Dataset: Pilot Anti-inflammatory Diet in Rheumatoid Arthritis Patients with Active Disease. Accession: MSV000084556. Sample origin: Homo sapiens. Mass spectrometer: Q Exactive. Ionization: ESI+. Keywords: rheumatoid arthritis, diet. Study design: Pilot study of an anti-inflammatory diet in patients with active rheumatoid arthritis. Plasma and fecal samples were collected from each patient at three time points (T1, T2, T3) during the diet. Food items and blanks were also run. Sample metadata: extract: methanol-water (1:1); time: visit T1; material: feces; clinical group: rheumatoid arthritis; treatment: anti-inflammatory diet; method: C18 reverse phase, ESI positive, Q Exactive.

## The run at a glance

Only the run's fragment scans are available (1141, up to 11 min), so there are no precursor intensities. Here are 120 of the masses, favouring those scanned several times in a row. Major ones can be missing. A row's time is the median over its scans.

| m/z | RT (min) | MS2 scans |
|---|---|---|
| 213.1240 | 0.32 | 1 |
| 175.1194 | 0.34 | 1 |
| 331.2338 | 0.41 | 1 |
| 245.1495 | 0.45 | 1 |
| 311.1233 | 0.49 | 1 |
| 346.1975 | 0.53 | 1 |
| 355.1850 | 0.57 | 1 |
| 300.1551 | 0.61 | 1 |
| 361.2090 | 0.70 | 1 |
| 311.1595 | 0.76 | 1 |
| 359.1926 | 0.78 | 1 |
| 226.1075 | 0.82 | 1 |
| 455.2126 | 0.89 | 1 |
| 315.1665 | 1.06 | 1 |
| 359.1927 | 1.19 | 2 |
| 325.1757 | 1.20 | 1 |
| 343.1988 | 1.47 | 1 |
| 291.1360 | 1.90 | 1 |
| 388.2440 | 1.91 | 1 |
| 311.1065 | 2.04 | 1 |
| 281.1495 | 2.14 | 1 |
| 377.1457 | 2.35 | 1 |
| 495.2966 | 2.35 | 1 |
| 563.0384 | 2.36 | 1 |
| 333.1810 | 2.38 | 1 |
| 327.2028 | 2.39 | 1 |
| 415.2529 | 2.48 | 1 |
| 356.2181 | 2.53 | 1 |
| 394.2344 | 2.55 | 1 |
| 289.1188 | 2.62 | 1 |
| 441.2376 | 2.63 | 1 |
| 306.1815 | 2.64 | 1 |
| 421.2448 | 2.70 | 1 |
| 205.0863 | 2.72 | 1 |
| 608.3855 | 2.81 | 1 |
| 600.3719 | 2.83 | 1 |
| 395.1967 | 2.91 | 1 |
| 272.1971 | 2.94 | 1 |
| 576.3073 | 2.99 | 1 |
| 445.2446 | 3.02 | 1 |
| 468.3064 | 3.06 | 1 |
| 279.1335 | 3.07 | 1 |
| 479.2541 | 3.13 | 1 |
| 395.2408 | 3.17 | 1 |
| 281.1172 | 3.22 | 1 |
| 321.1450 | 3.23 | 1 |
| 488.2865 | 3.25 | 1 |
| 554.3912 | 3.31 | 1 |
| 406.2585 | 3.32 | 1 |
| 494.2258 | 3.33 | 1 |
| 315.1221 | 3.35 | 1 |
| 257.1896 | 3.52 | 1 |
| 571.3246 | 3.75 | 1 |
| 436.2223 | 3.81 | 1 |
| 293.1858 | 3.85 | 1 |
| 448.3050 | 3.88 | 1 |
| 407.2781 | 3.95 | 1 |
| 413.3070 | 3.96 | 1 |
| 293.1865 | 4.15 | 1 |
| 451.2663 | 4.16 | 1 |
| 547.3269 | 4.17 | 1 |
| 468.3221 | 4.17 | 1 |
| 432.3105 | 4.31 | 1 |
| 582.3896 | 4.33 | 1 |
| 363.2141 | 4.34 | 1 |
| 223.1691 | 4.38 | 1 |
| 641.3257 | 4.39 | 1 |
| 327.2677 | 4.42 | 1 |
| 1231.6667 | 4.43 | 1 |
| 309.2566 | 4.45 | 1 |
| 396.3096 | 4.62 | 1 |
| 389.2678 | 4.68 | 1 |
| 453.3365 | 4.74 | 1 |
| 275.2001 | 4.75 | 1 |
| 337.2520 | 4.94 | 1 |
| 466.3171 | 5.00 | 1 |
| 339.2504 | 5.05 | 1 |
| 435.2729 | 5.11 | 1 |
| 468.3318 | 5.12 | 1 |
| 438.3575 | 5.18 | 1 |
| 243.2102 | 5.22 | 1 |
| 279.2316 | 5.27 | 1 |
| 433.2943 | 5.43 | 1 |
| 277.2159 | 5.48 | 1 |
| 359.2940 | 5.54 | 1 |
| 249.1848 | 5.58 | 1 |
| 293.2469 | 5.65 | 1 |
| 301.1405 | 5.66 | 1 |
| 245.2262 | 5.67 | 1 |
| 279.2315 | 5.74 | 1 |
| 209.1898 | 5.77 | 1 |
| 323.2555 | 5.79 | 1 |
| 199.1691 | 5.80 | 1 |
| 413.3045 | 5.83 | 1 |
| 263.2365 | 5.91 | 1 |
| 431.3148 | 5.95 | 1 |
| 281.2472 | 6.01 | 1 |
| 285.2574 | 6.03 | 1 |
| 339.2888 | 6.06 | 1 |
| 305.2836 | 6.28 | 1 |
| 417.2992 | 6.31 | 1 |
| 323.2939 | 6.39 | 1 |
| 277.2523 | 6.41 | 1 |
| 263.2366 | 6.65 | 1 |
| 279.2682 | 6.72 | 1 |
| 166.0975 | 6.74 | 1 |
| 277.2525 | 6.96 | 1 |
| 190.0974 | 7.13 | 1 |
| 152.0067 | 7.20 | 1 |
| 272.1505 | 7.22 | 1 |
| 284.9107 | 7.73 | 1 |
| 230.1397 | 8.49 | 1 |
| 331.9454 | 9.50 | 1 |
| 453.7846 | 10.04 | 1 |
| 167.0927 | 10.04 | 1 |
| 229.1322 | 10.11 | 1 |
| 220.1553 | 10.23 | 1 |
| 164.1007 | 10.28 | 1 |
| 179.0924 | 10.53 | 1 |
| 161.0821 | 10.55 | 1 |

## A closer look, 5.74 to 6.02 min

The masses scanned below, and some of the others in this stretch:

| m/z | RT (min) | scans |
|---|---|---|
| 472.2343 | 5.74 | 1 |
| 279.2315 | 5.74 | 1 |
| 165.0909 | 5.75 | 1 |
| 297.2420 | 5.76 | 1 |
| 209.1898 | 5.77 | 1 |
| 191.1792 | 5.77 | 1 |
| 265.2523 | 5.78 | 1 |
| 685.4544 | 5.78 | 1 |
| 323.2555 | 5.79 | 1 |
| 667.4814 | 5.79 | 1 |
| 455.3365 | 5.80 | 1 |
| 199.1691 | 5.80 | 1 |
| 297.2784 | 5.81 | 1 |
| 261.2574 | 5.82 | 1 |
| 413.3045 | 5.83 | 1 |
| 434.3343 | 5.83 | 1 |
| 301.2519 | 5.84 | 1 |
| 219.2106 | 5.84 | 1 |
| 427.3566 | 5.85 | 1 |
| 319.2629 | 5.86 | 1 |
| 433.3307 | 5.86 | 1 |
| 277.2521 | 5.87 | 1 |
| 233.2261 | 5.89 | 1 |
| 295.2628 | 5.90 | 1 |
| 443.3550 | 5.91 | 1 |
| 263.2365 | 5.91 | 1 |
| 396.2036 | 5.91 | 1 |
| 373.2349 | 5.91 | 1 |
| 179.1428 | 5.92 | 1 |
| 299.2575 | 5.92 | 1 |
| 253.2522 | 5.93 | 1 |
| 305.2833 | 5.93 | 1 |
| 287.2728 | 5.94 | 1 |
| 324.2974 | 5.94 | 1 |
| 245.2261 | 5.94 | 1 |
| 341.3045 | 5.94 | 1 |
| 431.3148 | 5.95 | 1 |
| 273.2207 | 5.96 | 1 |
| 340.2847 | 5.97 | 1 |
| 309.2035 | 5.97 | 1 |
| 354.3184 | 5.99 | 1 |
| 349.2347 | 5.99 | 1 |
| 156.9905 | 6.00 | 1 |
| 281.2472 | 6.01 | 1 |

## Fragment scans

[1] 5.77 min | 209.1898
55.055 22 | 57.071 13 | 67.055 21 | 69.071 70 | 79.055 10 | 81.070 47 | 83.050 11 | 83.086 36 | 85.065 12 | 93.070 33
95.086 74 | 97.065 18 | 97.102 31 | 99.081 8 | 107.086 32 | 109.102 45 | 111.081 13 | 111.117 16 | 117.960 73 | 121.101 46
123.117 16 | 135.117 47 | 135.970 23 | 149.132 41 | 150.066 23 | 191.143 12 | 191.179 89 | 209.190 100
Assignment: Losses from the precursor: H2O to 191.179. C14H25O+; most likely C14H26O2 as [M+H-H2O]+. No structure assigned. (p = 0.88) Class: Fatty Acyls.

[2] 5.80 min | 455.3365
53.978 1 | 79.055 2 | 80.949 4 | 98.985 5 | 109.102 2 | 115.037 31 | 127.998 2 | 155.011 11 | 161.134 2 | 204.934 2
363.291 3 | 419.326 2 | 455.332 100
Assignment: C24H48NaO6+; most likely C24H48O6 as [M+Na]+. No structure assigned. (p = 0.95) Class: Fatty Acyls.

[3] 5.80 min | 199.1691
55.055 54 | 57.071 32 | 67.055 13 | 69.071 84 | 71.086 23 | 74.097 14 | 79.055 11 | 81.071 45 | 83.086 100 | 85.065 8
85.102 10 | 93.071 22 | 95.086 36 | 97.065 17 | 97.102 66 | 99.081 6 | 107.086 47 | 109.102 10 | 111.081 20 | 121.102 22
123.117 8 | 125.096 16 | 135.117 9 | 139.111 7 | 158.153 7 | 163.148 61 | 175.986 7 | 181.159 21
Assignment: The ion is C12H23O2+. (p = 1.00)

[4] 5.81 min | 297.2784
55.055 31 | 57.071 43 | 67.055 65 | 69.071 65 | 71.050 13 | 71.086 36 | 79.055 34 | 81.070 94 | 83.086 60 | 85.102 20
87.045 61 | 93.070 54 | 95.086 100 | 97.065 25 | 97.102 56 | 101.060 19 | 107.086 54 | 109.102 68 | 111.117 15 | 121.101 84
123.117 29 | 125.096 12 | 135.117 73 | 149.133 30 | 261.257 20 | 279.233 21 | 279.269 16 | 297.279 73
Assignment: Peaks explained: 135.117 C10H15+, 121.101 C9H13+, 109.102 C8H13+, 95.086 C7H11+, 81.070 C6H9+, 69.071 C5H9+. C19H37O2+; most likely C19H36O2 as [M+H]+. No structure assigned. (p = 0.76)

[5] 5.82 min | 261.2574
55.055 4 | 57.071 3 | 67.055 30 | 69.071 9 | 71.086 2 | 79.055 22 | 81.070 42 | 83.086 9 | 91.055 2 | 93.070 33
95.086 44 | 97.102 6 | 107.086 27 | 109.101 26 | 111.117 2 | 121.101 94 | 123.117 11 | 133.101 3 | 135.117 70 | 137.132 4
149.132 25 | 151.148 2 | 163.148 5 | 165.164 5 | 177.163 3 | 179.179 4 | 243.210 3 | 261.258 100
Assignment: Appears at about the same time as scan 4, and the two masses fit one molecule, C19H36O2, as [M+H]+ there and [M+H-2H2O]+ here. So this ion is probably C19H33+.

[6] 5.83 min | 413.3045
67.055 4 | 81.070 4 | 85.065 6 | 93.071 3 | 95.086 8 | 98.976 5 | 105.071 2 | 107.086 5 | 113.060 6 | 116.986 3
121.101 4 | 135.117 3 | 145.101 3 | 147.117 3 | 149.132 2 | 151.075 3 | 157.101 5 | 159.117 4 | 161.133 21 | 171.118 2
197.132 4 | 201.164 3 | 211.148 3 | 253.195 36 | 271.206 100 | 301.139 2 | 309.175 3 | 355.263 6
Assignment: Fragments: 355.263 C24H35O2+, 271.206 C19H27O+, 253.195 C19H25+, 161.133 C12H17+, 95.086 C7H11+, 85.065 C5H9O+. The ion is C27H41O3+. (p = 1.00)

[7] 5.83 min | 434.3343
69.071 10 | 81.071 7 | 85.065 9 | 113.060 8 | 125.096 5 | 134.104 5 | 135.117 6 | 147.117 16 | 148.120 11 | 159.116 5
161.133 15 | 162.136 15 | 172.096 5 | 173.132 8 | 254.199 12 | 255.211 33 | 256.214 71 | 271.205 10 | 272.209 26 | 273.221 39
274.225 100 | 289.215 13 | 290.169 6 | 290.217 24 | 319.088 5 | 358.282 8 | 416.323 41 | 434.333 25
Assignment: Tentative composition C27H45O4+. What was isolated is the M+1 isotope of that ion.

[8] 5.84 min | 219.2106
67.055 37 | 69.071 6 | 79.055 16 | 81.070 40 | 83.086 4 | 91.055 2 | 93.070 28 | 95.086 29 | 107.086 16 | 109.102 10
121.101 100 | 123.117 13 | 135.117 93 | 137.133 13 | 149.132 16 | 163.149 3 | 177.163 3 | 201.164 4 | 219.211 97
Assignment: The ion is C16H27+. (p = 1.00)

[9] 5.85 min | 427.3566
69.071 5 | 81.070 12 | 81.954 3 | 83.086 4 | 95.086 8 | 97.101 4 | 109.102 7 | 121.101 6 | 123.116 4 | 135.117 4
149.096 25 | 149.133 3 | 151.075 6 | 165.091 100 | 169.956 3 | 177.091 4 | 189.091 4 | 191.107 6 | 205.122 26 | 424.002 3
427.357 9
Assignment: Assigned product ions: 205.122 C13H17O2+, 165.091 C10H13O2+, 149.096 C10H13O+. The ion is C29H47O2+. (p = 1.00). Class: Prenol lipids.
Candidates for C29H46O2 [M+H]+, with the chance of each:
- 46% CC(C)=CCCC(C)=CCCC(C)CCCC1(C)CCc2c(C)c(O)c(C)c(C)c2O1
- 6% CC(C)=CCCC(C)=CCCC(C)=CCCC(C)CCc1c(C)c(O)c(C)c(C)c1O
- 48% something else

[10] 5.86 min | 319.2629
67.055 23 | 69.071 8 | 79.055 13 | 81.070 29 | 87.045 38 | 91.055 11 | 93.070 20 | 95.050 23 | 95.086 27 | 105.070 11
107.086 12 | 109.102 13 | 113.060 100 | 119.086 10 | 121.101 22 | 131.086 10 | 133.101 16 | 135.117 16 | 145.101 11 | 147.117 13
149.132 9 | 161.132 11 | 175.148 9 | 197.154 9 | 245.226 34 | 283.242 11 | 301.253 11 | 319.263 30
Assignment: The ion is C21H35O2+. (p = 1.00)

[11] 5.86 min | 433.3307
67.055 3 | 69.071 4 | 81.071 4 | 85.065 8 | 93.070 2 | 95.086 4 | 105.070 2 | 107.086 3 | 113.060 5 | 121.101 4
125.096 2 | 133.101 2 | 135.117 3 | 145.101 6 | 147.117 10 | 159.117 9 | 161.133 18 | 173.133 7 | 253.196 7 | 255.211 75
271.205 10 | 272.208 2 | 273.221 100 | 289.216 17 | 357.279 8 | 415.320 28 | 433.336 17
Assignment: Peaks explained: 289.216 C19H29O2+, 273.221 C19H29O+, 271.205 C19H27O+, 255.211 C19H27+, 161.133 C12H17+, 147.117 C11H15+. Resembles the [M+H]+ spectrum of Tigogenin (CC1CCC2(OC1)OC1CC3C4CCC5CC(O)CCC5(C)C4CCC3(C)C1C2C, m/z 417.3363); the precursor differs by +O. Formula C27H44O4, [M+H]+. The formula is firmer than the structure.

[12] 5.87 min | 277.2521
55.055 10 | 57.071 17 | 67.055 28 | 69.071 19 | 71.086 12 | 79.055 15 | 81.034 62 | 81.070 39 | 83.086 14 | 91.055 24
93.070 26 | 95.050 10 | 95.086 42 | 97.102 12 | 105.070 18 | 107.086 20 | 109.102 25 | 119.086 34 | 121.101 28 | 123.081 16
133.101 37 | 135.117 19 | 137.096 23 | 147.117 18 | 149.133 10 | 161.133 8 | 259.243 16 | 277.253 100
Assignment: Assigned product ions: 133.101 C10H13+, 95.086 C7H11+, 81.070 C6H9+, 81.034 C5H5O+. The ion is C19H33O+. (p = 0.99)

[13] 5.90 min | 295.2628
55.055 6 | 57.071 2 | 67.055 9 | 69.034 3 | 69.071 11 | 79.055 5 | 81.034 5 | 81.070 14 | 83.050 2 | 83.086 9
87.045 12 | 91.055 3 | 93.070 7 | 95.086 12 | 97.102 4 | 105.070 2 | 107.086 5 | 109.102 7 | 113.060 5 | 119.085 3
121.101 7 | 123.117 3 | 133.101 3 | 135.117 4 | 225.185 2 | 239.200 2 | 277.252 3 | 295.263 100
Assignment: Fragment formulas: 95.086 C7H11+, 87.045 C4H7O2+, 83.086 C6H11+, 81.070 C6H9+, 69.071 C5H9+, 67.055 C5H7+. The ion is C19H35O2+. (p = 0.99)

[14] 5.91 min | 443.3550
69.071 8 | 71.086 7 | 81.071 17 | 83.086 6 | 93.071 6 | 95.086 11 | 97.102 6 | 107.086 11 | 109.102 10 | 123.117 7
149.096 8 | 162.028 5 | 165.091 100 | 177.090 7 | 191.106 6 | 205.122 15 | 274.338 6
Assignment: Small ions: 149.096 C10H13O+, 109.102 C8H13+, 107.086 C8H11+, 95.086 C7H11+, 81.071 C6H9+. Candidate ion formulas, none certain: C26H51O3S+ 0.47.

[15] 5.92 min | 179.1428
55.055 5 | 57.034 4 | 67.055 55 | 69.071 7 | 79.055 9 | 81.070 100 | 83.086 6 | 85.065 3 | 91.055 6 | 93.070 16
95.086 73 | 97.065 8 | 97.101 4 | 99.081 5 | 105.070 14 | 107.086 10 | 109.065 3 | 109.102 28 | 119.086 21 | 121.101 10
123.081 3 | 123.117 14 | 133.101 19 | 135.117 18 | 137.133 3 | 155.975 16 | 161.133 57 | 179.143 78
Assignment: The ion is C12H19O+. (p = 1.00)

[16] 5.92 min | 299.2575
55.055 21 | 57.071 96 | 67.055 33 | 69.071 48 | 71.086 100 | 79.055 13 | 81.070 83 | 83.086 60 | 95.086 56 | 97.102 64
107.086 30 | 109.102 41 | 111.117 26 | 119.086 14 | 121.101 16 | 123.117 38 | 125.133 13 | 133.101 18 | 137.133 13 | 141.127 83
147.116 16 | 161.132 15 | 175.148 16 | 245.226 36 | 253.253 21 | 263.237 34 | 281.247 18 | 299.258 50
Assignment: The ion is C18H35O3+. (p = 1.00) Class: Fatty Acyls.

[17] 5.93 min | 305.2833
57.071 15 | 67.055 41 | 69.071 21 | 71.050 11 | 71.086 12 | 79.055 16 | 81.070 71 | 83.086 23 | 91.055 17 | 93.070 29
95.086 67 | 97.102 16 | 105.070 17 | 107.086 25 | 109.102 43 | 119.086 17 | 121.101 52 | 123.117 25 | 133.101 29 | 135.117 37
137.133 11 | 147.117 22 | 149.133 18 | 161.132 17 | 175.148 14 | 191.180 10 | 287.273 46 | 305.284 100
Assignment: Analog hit: FA 18:2 | [M+H-H2O]+ | delta +42.0470 | +C3H6. That gives C21H37O+. Probably C3H6 more (longer chain); the site is not known. The link is tentative.

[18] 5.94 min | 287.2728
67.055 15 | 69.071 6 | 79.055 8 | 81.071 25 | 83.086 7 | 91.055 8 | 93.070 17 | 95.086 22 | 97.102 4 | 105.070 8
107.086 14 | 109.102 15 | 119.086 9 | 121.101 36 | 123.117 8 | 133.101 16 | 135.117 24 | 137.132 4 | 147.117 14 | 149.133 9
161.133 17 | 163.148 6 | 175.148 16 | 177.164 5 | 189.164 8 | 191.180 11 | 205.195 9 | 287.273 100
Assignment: Assigned ions: 121.101 C9H13+, 81.071 C6H9+. The ion is C21H35+. (p = 0.99)

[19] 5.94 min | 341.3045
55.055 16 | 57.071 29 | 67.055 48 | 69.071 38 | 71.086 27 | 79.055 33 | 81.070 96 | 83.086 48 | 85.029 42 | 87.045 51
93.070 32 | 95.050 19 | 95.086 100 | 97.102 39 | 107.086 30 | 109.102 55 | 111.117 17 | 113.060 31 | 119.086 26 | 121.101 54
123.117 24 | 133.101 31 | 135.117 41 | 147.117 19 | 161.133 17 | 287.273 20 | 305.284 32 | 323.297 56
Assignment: C21H41O3+; most likely C21H40O3 as [M+H]+. No structure assigned. (p = 0.93).
Candidates for C21H40O3 [M+H]+, with the chance of each:
- 27% henicosa-12,15-diene-1,2,4-triol, CCCCCC=CCC=CCCCCCCCC(O)CC(O)CO
- 5% henicosa-12,15-diene-1,2,3-triol, CCCCCC=CCC=CCCCCCCCCC(O)C(O)CO
- 68% something else

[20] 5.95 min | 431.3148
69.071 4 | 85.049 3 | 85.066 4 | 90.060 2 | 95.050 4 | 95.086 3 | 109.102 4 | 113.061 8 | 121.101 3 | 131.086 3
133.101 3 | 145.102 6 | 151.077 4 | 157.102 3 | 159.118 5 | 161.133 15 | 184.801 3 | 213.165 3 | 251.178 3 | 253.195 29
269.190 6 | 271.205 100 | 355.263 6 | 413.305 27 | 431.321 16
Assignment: The ion is C27H43O4+. (p = 1.00) Class: Steroids and steroid derivatives.

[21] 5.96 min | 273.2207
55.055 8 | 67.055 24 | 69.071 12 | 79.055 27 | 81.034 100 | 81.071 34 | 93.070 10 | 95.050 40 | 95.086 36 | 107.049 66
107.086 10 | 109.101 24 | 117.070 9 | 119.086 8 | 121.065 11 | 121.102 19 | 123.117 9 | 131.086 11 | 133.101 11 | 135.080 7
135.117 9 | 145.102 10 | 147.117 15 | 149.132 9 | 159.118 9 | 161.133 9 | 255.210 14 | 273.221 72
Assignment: Fragment formulas: 107.049 C7H7O+, 95.050 C6H7O+, 81.034 C5H5O+. The ion is C19H29O+. (p = 1.00)

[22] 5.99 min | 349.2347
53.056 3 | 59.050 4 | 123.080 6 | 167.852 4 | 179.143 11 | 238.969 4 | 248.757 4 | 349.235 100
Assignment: The ion is C19H34NaO4+. Another ion of the same compound would help confirm this. (p = 0.93)

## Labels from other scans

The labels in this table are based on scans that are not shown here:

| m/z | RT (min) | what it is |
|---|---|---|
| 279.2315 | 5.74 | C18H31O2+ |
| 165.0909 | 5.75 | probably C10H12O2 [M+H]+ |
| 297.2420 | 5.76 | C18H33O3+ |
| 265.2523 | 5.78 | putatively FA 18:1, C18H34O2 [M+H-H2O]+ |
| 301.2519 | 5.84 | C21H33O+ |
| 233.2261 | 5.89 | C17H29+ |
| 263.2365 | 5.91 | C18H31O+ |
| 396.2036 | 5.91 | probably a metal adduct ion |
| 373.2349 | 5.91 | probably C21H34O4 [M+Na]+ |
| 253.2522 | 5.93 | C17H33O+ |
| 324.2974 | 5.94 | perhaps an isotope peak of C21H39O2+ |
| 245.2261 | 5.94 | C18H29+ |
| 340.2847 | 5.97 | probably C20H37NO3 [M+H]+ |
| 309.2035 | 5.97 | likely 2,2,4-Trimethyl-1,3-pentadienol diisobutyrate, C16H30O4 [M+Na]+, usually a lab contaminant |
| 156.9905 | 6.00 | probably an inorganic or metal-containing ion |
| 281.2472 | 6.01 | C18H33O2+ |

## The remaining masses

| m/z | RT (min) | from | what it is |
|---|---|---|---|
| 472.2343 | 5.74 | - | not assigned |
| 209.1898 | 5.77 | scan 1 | probably C14H26O2 [M+H-H2O]+ |
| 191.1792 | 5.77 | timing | probably [M+H-2H2O]+ of the molecule that gives 209.1898 (C14H26O2) |
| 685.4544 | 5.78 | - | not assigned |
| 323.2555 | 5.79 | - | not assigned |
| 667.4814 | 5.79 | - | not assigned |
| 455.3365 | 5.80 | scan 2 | probably C24H48O6 [M+Na]+ |
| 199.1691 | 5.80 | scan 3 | C12H23O2+ |
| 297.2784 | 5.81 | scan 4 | probably C19H36O2 [M+H]+ |
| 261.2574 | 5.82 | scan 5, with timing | probably [M+H-2H2O]+ of the molecule that gives 297.2784 (C19H36O2) |
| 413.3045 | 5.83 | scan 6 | C27H41O3+ |
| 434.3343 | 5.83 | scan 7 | perhaps an isotope peak of C27H45O4+ |
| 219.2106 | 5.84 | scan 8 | C16H27+ |
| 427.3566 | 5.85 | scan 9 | C29H47O2+ |
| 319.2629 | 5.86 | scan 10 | C21H35O2+ |
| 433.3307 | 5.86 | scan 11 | probably C27H44O4 [M+H]+ |
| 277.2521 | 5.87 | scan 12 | C19H33O+ |
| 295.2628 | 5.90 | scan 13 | C19H35O2+ |
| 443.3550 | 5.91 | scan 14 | not assigned |
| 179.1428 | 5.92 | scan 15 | C12H19O+ |
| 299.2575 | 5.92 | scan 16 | C18H35O3+ |
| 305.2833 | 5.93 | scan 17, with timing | probably [M+H-2H2O]+ of the molecule that gives 341.3045 (C21H40O3) |
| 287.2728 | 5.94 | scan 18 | C21H35+ |
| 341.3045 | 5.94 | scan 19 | probably C21H40O3 [M+H]+ |
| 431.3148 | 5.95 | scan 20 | C27H43O4+ |
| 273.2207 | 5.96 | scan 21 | C19H29O+ |
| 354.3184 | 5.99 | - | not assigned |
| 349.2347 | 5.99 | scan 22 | probably C19H34NaO4+ |

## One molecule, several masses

- At 5.77 min, 2 masses probably come from one molecule, C14H26O2: 209.1898 [M+H-H2O]+ and 191.1792 [M+H-2H2O]+.
- At 5.81 min, 2 masses probably come from one molecule, C19H36O2: 297.2784 [M+H]+ and 261.2574 [M+H-2H2O]+.
- At 5.94 min, 2 masses probably come from one molecule, C21H40O3: 341.3045 [M+H]+ and 305.2833 [M+H-2H2O]+.